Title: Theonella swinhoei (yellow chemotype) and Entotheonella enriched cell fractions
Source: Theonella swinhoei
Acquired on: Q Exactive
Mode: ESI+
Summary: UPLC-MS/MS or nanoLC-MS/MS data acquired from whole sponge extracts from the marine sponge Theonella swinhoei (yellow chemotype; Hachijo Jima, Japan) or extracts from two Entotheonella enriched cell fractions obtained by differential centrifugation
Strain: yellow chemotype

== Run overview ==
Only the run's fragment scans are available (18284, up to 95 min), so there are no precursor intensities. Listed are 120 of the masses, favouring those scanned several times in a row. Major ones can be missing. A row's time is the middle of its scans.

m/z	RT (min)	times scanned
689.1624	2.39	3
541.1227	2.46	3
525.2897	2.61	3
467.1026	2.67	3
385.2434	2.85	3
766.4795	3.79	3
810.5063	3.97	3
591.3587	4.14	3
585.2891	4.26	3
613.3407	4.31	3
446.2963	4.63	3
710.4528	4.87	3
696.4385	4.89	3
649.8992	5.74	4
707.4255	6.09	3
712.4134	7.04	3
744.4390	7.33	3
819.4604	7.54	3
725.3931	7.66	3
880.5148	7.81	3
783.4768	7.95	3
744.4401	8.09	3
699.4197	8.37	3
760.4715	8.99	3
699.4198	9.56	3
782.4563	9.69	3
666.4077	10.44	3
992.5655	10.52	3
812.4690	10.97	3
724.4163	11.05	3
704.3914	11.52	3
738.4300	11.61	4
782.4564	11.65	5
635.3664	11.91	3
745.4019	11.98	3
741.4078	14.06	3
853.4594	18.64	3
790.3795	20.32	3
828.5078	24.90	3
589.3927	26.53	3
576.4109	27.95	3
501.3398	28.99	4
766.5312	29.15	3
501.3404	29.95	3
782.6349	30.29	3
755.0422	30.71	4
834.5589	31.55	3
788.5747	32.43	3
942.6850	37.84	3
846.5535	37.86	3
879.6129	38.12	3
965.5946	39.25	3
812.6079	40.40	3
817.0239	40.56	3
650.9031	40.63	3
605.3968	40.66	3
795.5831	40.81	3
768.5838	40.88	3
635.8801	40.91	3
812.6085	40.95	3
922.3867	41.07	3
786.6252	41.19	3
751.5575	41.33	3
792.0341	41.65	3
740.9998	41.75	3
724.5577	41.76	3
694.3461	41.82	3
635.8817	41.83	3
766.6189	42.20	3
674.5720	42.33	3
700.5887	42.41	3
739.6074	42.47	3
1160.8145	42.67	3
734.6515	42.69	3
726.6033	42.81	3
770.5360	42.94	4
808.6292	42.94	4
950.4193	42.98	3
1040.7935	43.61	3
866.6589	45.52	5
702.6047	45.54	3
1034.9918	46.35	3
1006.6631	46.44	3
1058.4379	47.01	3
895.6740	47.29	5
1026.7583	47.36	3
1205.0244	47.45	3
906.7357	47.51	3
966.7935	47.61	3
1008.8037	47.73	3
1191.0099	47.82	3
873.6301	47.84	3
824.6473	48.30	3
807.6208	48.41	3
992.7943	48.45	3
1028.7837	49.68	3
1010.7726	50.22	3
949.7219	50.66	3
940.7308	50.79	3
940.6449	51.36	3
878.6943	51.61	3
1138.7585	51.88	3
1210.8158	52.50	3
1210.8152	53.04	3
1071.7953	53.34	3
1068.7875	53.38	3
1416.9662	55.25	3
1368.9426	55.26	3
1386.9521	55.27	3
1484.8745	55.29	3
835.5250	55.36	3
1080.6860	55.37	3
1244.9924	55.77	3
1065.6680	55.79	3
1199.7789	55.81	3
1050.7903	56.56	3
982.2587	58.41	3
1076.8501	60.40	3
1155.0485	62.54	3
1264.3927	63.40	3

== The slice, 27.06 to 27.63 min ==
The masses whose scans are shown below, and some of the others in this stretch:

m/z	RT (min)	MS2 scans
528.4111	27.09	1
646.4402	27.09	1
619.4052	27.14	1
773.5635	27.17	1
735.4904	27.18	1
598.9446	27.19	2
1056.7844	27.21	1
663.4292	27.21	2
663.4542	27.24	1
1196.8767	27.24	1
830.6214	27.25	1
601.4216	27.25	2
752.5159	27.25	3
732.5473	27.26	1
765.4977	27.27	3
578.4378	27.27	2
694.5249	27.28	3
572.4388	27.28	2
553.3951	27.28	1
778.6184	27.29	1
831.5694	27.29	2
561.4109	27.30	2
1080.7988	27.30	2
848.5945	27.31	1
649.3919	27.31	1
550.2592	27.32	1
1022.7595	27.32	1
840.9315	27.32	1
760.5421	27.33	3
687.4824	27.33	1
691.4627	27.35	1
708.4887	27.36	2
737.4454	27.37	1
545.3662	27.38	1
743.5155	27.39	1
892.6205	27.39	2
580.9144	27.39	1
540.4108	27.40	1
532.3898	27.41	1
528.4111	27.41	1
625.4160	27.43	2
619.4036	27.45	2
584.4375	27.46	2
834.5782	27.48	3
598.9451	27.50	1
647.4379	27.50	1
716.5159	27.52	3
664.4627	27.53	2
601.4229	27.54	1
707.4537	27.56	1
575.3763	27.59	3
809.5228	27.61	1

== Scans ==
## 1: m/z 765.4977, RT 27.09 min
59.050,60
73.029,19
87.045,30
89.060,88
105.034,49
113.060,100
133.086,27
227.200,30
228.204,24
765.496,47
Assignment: [M+Na]+ of C37H74O14; a weak lead is CCCCCCCCCCCC(=O)OCCOCCOCCOCCOCCOCCOCCOCCOCCOCCOCCOCCOC or something close to it. Another ion of the same compound would help confirm this.
Assigned peaks:
765.496 = C37H74NaO14+ (precursor)
227.200 = C14H27O2+
113.060 = C6H9O2+
105.034 = C7H5O+
89.060 = C4H9O2+
87.045 = C4H7O2+
73.029 = C3H5O2+
59.050 = C3H7O+

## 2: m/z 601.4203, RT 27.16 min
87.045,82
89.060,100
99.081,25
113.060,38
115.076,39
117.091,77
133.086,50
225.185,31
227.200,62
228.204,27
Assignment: Ion formula probably C29H61O12+. The call may need more than this one scan.
Assigned peaks:
227.200 = C14H27O2+
225.185 = C14H25O2+
117.091 = C6H13O2+
115.076 = C6H11O2+
113.060 = C6H9O2+
99.081 = C6H11O+
89.060 = C4H9O2+
87.045 = C4H7O2+

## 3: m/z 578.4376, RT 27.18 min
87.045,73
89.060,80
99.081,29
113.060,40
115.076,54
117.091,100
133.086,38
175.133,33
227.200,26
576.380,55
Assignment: Fragments with one fitting formula: 89.060 C4H9O2+, 87.045 C4H7O2+. Often a marker: 89.060 (polyethylene glycol unit); isomers are possible.

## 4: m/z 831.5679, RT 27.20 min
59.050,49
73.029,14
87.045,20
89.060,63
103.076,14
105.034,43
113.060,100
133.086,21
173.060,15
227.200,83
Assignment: [M+H]+ of C41H82O16; a weak lead is CCCCCCCCCCCC(=O)OCCOCCOCCOCCOCCOCCOCCOCCOCCOCCOCCOCCOCCOCCOC or something close to it.
Assigned peaks:
227.200 = C14H27O2+
113.060 = C6H9O2+
105.034 = C7H5O+
103.076 = C5H11O2+
89.060 = C4H9O2+
87.045 = C4H7O2+
73.029 = C3H5O2+
59.050 = C3H7O+

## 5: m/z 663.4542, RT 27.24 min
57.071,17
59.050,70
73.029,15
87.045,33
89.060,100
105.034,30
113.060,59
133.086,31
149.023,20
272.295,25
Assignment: Fragments with one fitting formula: 89.060 C4H9O2+, 87.045 C4H7O2+, 73.029 C3H5O2+, 59.050 C3H7O+, 57.071 C4H9+. Often a marker: 89.060 (polyethylene glycol unit); isomers are possible.

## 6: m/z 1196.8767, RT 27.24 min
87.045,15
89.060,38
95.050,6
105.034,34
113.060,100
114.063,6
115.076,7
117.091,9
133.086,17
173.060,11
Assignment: Fragments with one fitting formula: 89.060 C4H9O2+, 87.045 C4H7O2+. Often a marker: 89.060 (polyethylene glycol unit); isomers are possible.

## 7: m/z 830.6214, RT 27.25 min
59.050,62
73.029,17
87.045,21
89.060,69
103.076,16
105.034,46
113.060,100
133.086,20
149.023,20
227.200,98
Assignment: Ion formula probably C42H88NO14+. The call may need more than this one scan.
Assigned peaks:
227.200 = C14H27O2+
113.060 = C6H9O2+
105.034 = C7H5O+
103.076 = C5H11O2+
89.060 = C4H9O2+
87.045 = C4H7O2+
73.029 = C3H5O2+
59.050 = C3H7O+
Ranked candidates for C42H84O14 [M+NH4]+:
CCCCCCCCCCCCCCCCCC(=O)OCCOCCOCCOCCOCCOCCOCCOCCOCCOCCOCCOCCO: 0.35
not listed: 0.65

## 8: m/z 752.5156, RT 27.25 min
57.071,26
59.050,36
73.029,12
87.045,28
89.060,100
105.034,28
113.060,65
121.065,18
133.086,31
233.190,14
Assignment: Candidate ion formulas, none certain: C38H74NO13+ 0.14. Fragments with one fitting formula: 89.060 C4H9O2+, 87.045 C4H7O2+, 73.029 C3H5O2+, 59.050 C3H7O+, 57.071 C4H9+. Often a marker: 89.060 (polyethylene glycol unit); isomers are possible.

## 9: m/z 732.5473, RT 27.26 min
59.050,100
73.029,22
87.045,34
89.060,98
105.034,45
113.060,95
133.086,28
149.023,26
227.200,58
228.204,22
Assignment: Ion formula probably C36H78NO13+.
Assigned peaks:
227.200 = C14H27O2+
113.060 = C6H9O2+
105.034 = C7H5O+
89.060 = C4H9O2+
87.045 = C4H7O2+
73.029 = C3H5O2+
59.050 = C3H7O+

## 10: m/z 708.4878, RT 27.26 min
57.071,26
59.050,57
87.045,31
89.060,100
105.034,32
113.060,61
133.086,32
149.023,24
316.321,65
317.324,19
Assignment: Ion formula probably C36H70NO12+.
Assigned peaks:
316.321 = C19H42NO2+
113.060 = C6H9O2+
105.034 = C7H5O+
89.060 = C4H9O2+
87.045 = C4H7O2+
59.050 = C3H7O+
57.071 = C4H9+

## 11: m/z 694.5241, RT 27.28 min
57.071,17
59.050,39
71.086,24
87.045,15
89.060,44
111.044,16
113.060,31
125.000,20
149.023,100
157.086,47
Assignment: Fragments with one fitting formula: 89.060 C4H9O2+, 87.045 C4H7O2+, 71.086 C5H11+, 59.050 C3H7O+, 57.071 C4H9+. Often a marker: 89.060 (polyethylene glycol unit); isomers are possible.

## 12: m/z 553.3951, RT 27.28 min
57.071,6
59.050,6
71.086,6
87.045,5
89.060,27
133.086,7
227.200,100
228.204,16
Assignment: Ion formula probably C28H57O10+.
Assigned peaks:
227.200 = C14H27O2+
89.060 = C4H9O2+
87.045 = C4H7O2+
71.086 = C5H11+
59.050 = C3H7O+
57.071 = C4H9+

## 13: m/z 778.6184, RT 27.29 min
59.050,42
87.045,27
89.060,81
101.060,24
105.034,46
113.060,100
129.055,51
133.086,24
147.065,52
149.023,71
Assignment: Fragments with one fitting formula: 89.060 C4H9O2+, 87.045 C4H7O2+, 59.050 C3H7O+. Often a marker: 89.060 (polyethylene glycol unit); isomers are possible.

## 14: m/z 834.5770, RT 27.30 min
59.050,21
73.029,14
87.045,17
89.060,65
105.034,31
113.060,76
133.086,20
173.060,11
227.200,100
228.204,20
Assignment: Likely CCCCCCCCCCCC(=O)OCCOCCOCCOCCOCCOCCOCCOCCOCCOCCOCCOCCOCCOCCO or a close isomer (C40H80O16, [M+NH4]+).
Assigned peaks:
227.200 = C14H27O2+
113.060 = C6H9O2+
105.034 = C7H5O+
89.060 = C4H9O2+
87.045 = C4H7O2+
73.029 = C3H5O2+
59.050 = C3H7O+

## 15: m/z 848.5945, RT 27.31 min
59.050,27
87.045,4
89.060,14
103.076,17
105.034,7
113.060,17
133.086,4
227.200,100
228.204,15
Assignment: Likely CCCCCCCCCCCC(=O)OCCOCCOCCOCCOCCOCCOCCOCCOCCOCCOCCOCCOCCOCCOC or a close isomer (C41H82O16, [M+NH4]+).
Assigned peaks:
227.200 = C14H27O2+
113.060 = C6H9O2+
105.034 = C7H5O+
103.076 = C5H11O2+
89.060 = C4H9O2+
87.045 = C4H7O2+
59.050 = C3H7O+

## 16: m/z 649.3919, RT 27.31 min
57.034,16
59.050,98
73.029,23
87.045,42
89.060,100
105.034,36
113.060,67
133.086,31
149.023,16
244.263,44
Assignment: Likely formula C31H62O11 ([M+K]+, ion C31H62KO11+). Another ion of the same compound would help confirm this.
Assigned peaks:
113.060 = C6H9O2+
105.034 = C7H5O+
89.060 = C4H9O2+
87.045 = C4H7O2+
73.029 = C3H5O2+
59.050 = C3H7O+
57.034 = C3H5O+

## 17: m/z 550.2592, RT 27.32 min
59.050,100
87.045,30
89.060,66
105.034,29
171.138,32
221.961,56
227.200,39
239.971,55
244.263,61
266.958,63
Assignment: Fragments with one fitting formula: 89.060 C4H9O2+, 87.045 C4H7O2+, 59.050 C3H7O+. Often a marker: 89.060 (polyethylene glycol unit); isomers are possible.

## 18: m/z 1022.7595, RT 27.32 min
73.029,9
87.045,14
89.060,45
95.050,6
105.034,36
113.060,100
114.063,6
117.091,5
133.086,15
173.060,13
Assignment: Fragments with one fitting formula: 89.060 C4H9O2+, 87.045 C4H7O2+, 73.029 C3H5O2+. Often a marker: 89.060 (polyethylene glycol unit); isomers are possible.

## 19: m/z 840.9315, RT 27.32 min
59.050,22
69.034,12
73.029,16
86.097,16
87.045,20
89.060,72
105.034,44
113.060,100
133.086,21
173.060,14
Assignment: Fragments with one fitting formula: 89.060 C4H9O2+, 87.045 C4H7O2+, 86.097 C5H12N+, 73.029 C3H5O2+, 59.050 C3H7O+. Often a marker: 89.060 (polyethylene glycol unit), 86.097 (leucine or isoleucine immonium); isomers are possible.

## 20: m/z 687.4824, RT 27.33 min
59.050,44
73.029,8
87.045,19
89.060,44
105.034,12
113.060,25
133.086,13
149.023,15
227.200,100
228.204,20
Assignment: Ion formula probably C39H68NaO8+. The call may need more than this one scan.
Assigned peaks:
227.200 = C14H27O2+
113.060 = C6H9O2+
105.034 = C7H5O+
87.045 = C4H7O2+
73.029 = C3H5O2+
59.050 = C3H7O+

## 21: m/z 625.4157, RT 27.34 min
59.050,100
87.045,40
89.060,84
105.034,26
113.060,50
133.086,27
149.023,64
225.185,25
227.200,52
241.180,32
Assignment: Fragments with one fitting formula: 89.060 C4H9O2+, 87.045 C4H7O2+, 59.050 C3H7O+. Often a marker: 89.060 (polyethylene glycol unit); isomers are possible.

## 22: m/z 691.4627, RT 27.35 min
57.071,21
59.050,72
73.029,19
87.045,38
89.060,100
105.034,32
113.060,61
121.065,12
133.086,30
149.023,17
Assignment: Candidate ion formulas, none certain: C36H67O12+ 0.14. Fragments with one fitting formula: 89.060 C4H9O2+, 87.045 C4H7O2+, 73.029 C3H5O2+, 59.050 C3H7O+, 57.071 C4H9+. Often a marker: 89.060 (polyethylene glycol unit); isomers are possible.

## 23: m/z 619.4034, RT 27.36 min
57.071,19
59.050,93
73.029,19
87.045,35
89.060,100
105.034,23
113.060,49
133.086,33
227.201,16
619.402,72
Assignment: Ion formula probably C30H60NaO11+. Another ion of the same compound would help confirm this.
Assigned peaks:
619.402 = C30H60NaO11+ (precursor)
227.201 = C14H27O2+
113.060 = C6H9O2+
105.034 = C7H5O+
89.060 = C4H9O2+
87.045 = C4H7O2+
73.029 = C3H5O2+
59.050 = C3H7O+
57.071 = C4H9+

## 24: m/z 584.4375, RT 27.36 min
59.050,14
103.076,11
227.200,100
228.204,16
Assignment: Likely CCCCCCCCCCCC(=O)OCCOCCOCCOCCOCCOCCOCCOCCOC or a close isomer (C29H58O10, [M+NH4]+).
Assigned peaks:
227.200 = C14H27O2+
103.076 = C5H11O2+
59.050 = C3H7O+

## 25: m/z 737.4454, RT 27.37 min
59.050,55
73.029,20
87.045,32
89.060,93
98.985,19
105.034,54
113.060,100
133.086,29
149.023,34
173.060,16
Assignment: Likely formula C35H70O13 ([M+K]+, ion C35H70KO13+). Another ion of the same compound would help confirm this.
Assigned peaks:
113.060 = C6H9O2+
105.034 = C7H5O+
98.985 = C2H4KO2+
89.060 = C4H9O2+
87.045 = C4H7O2+
73.029 = C3H5O2+
59.050 = C3H7O+

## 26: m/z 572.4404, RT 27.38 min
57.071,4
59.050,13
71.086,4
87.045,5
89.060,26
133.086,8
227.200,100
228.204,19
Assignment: Fragments with one fitting formula: 89.060 C4H9O2+, 87.045 C4H7O2+, 59.050 C3H7O+. Often a marker: 89.060 (polyethylene glycol unit); isomers are possible.

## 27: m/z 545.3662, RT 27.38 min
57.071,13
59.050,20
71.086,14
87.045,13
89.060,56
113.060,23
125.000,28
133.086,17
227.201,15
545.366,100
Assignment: [M+Na]+ of C27H54O9; a weak lead is CCCCCCCCCCCC(=O)OCCOCCOCCOCCOCCOCCOCCOC or something close to it. Class: Fatty Acyls. Another ion of the same compound would help confirm this.
Assigned peaks:
545.366 = C27H54NaO9+ (precursor)
227.201 = C14H27O2+
113.060 = C6H9O2+
89.060 = C4H9O2+
87.045 = C4H7O2+
71.086 = C5H11+
59.050 = C3H7O+
57.071 = C4H9+

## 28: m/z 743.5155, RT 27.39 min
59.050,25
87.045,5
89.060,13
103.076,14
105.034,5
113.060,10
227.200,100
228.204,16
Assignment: [M+H]+ of C37H74O14; a weak lead is CCCCCCCCCCCC(=O)OCCOCCOCCOCCOCCOCCOCCOCCOCCOCCOCCOCCOC or something close to it.
Assigned peaks:
227.200 = C14H27O2+
113.060 = C6H9O2+
105.034 = C7H5O+
103.076 = C5H11O2+
89.060 = C4H9O2+
87.045 = C4H7O2+
59.050 = C3H7O+

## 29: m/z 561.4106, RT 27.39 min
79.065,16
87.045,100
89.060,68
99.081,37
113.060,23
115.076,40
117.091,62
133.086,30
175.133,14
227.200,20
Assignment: Candidate ion formulas, none certain: C29H57N2O8+ 0.14. Fragments with one fitting formula: 89.060 C4H9O2+, 87.045 C4H7O2+. Often a marker: 89.060 (polyethylene glycol unit); isomers are possible.

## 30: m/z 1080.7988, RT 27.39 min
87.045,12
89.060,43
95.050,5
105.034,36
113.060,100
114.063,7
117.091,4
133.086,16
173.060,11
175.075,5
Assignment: Ion formula probably C54H114NO19+. The call may need more than this one scan.
Assigned peaks:
175.075 = C11H11O2+
117.091 = C6H13O2+
113.060 = C6H9O2+
105.034 = C7H5O+
95.050 = C6H7O+
89.060 = C4H9O2+
87.045 = C4H7O2+
Ranked candidates for C54H110O19 [M+NH4]+:
CCCCCCCCCCCCCCCCCCOCCOCCOCCOCCOCCOCCOCCOCCOCCOCCOCCOCCOCCOCCOCCOCCOCCOCCO: 0.20
not listed: 0.80

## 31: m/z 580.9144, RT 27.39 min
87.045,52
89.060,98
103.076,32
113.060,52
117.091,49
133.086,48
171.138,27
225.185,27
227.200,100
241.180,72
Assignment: Fragments with one fitting formula: 89.060 C4H9O2+, 87.045 C4H7O2+. Often a marker: 89.060 (polyethylene glycol unit); isomers are possible.

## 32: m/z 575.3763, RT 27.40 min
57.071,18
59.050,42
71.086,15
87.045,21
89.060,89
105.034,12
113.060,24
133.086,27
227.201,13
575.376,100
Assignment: Likely formula C28H56O10 ([M+Na]+, ion C28H56NaO10+).
Assigned peaks:
575.376 = C28H56NaO10+ (precursor)
227.201 = C14H27O2+
113.060 = C6H9O2+
105.034 = C7H5O+
89.060 = C4H9O2+
87.045 = C4H7O2+
71.086 = C5H11+
59.050 = C3H7O+
57.071 = C4H9+
Ranked candidates for C28H56O10 [M+Na]+:
CCCCCCCCCCCC(=O)OCCOCCOCCOCCOCCOCCOCCOCCO: 0.15
not listed: 0.85

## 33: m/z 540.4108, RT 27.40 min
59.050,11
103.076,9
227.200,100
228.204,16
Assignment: [M+NH4]+ of C27H54O9; a weak lead is CCCCCCCCCCCC(=O)OCCOCCOCCOCCOCCOCCOCCOC or something close to it. Class: Fatty Acyls.
Assigned peaks:
227.200 = C14H27O2+
103.076 = C5H11O2+
59.050 = C3H7O+
Ranked candidates for C27H54O9 [M+NH4]+:
CCCCCCCCCCCC(=O)OCCOCCOCCOCCOCCOCCOCCOC: 0.41
not listed: 0.59

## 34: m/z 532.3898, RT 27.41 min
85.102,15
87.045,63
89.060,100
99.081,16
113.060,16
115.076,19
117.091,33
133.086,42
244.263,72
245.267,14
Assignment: Fragments with one fitting formula: 89.060 C4H9O2+, 87.045 C4H7O2+, 85.102 C6H13+. Often a marker: 89.060 (polyethylene glycol unit); isomers are possible.

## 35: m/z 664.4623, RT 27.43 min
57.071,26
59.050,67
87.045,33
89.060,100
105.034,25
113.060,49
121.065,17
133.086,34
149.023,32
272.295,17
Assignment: Ion formula probably C34H66NO11+. The call may need more than this one scan.
Assigned peaks:
272.295 = C17H38NO+
121.065 = C8H9O+
113.060 = C6H9O2+
105.034 = C7H5O+
89.060 = C4H9O2+
87.045 = C4H7O2+
59.050 = C3H7O+
57.071 = C4H9+
Ranked candidates for C34H62O11 [M+NH4]+:
Oxtoxynol-10, CC(C)(C)CC(C)(C)c1ccc(OCCOCCOCCOCCOCCOCCOCCOCCOCCOCCO)cc1: 0.15
CCCCCCCCc1ccc(OCCOCCOCCOCCOCCOCCOCCOCCOCCOCCO)cc1: 0.05
not listed: 0.80

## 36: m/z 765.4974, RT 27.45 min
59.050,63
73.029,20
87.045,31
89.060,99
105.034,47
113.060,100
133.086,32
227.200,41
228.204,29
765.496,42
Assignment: [M+Na]+ of C37H74O14; a weak lead is CCCCCCCCCCCC(=O)OCCOCCOCCOCCOCCOCCOCCOCCOCCOCCOCCOCCOC or something close to it. Class: Fatty Acyls. Another ion of the same compound would help confirm this.
Assigned peaks:
765.496 = C37H74NaO14+ (precursor)
227.200 = C14H27O2+
113.060 = C6H9O2+
105.034 = C7H5O+
89.060 = C4H9O2+
87.045 = C4H7O2+
73.029 = C3H5O2+
59.050 = C3H7O+

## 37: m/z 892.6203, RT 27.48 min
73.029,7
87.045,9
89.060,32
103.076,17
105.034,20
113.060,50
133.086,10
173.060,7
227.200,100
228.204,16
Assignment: [M+NH4]+ of C43H86O17; a weak lead is CCCCCCCCCCCC(=O)OCCOCCOCCOCCOCCOCCOCCOCCOCCOCCOCCOCCOCCOCCOCCOC or something close to it.
Assigned peaks:
227.200 = C14H27O2+
113.060 = C6H9O2+
105.034 = C7H5O+
103.076 = C5H11O2+
89.060 = C4H9O2+
87.045 = C4H7O2+
73.029 = C3H5O2+

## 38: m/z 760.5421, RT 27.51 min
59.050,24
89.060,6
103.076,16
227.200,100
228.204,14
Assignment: [M+NH4]+ of C37H74O14; a weak lead is CCCCCCCCCCCC(=O)OCCOCCOCCOCCOCCOCCOCCOCCOCCOCCOCCOCCOC or something close to it.
Assigned peaks:
227.200 = C14H27O2+
103.076 = C5H11O2+
89.060 = C4H9O2+
59.050 = C3H7O+

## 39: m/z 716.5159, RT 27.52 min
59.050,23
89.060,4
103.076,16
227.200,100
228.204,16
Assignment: [M+NH4]+ of C35H70O13; a weak lead is CCCCCCCCCCCC(=O)OCCOCCOCCOCCOCCOCCOCCOCCOCCOCCOCCOC or something close to it.
Assigned peaks:
227.200 = C14H27O2+
103.076 = C5H11O2+
89.060 = C4H9O2+
59.050 = C3H7O+

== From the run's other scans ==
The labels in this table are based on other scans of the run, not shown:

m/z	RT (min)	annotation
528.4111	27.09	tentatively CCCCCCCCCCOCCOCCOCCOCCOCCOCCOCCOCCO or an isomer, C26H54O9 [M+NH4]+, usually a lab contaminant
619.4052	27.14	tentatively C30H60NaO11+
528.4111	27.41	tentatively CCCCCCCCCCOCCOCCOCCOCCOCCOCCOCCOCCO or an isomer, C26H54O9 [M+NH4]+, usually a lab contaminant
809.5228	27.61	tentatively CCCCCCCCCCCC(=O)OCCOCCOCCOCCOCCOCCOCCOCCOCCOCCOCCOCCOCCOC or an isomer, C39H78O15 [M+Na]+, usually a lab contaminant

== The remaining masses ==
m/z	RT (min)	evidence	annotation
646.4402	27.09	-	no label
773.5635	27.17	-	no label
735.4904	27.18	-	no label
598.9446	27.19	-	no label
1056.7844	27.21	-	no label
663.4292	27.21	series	likely a PEG-type polymer or detergent, one of a series with steps of C2H4O
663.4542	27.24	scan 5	no label
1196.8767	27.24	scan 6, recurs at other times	no label (perhaps background, or a peak's tail)
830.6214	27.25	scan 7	tentatively C42H88NO14+
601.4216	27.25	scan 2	tentatively C29H61O12+
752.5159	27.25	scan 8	no label
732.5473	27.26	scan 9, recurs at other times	tentatively C36H78NO13+ (perhaps background, or a peak's tail)
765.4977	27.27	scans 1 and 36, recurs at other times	tentatively CCCCCCCCCCCC(=O)OCCOCCOCCOCCOCCOCCOCCOCCOCCOCCOCCOCCOC or an isomer, C37H74O14 [M+Na]+, usually a lab contaminant (perhaps background, or a peak's tail)
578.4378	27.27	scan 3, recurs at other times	no label (perhaps background, or a peak's tail)
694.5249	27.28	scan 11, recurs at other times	no label (perhaps background, or a peak's tail)
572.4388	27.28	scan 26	no label
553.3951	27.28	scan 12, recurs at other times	tentatively C28H57O10+ (perhaps background, or a peak's tail)
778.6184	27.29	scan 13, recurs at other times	no label (perhaps background, or a peak's tail)
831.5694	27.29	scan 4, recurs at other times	tentatively CCCCCCCCCCCC(=O)OCCOCCOCCOCCOCCOCCOCCOCCOCCOCCOCCOCCOCCOCCOC or an isomer, C41H82O16 [M+H]+, usually a lab contaminant (perhaps background, or a peak's tail)
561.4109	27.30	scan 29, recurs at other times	no label (perhaps background, or a peak's tail)
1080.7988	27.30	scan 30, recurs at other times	tentatively C54H114NO19+ (perhaps background, or a peak's tail)
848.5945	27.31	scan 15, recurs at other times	likely CCCCCCCCCCCC(=O)OCCOCCOCCOCCOCCOCCOCCOCCOCCOCCOCCOCCOCCOCCOC or an isomer, C41H82O16 [M+NH4]+, usually a lab contaminant (perhaps background, or a peak's tail)
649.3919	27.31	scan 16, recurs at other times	probably C31H62O11 [M+K]+ (perhaps background, or a peak's tail)
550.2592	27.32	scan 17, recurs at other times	no label (perhaps background, or a peak's tail)
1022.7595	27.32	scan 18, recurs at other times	no label (perhaps background, or a peak's tail)
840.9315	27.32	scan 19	no label
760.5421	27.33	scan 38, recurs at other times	tentatively CCCCCCCCCCCC(=O)OCCOCCOCCOCCOCCOCCOCCOCCOCCOCCOCCOCCOC or an isomer, C37H74O14 [M+NH4]+, usually a lab contaminant (perhaps background, or a peak's tail)
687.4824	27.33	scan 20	tentatively C39H68NaO8+
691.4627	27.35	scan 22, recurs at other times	no label (perhaps background, or a peak's tail)
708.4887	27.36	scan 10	tentatively C36H70NO12+
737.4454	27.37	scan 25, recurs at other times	probably C35H70O13 [M+K]+ (perhaps background, or a peak's tail)
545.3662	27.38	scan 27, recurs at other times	tentatively CCCCCCCCCCCC(=O)OCCOCCOCCOCCOCCOCCOCCOC or an isomer, C27H54O9 [M+Na]+, usually a lab contaminant (perhaps background, or a peak's tail)
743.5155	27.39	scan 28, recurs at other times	tentatively CCCCCCCCCCCC(=O)OCCOCCOCCOCCOCCOCCOCCOCCOCCOCCOCCOCCOC or an isomer, C37H74O14 [M+H]+, usually a lab contaminant (perhaps background, or a peak's tail)
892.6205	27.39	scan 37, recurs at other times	tentatively CCCCCCCCCCCC(=O)OCCOCCOCCOCCOCCOCCOCCOCCOCCOCCOCCOCCOCCOCCOCCOC or an isomer, C43H86O17 [M+NH4]+, usually a lab contaminant (perhaps background, or a peak's tail)
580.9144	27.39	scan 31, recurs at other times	no label (perhaps background, or a peak's tail)
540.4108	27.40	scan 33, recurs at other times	tentatively CCCCCCCCCCCC(=O)OCCOCCOCCOCCOCCOCCOCCOC or an isomer, C27H54O9 [M+NH4]+, usually a lab contaminant (perhaps background, or a peak's tail)
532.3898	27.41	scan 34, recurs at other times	no label (perhaps background, or a peak's tail)
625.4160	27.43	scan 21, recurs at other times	no label (perhaps background, or a peak's tail)
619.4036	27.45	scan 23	tentatively C30H60NaO11+, in a PEG-type series, so probably a contaminant
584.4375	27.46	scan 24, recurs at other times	likely CCCCCCCCCCCC(=O)OCCOCCOCCOCCOCCOCCOCCOCCOC or an isomer, C29H58O10 [M+NH4]+, usually a lab contaminant (perhaps background, or a peak's tail)
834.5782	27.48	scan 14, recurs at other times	likely CCCCCCCCCCCC(=O)OCCOCCOCCOCCOCCOCCOCCOCCOCCOCCOCCOCCOCCOCCO or an isomer, C40H80O16 [M+NH4]+, usually a lab contaminant (perhaps background, or a peak's tail)
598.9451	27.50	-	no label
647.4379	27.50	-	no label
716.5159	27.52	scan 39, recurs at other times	tentatively CCCCCCCCCCCC(=O)OCCOCCOCCOCCOCCOCCOCCOCCOCCOCCOCCOC or an isomer, C35H70O13 [M+NH4]+, usually a lab contaminant (perhaps background, or a peak's tail)
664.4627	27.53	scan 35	tentatively C34H66NO11+
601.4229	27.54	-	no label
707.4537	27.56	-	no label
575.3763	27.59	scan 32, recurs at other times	probably C28H56O10 [M+Na]+ (perhaps background, or a peak's tail)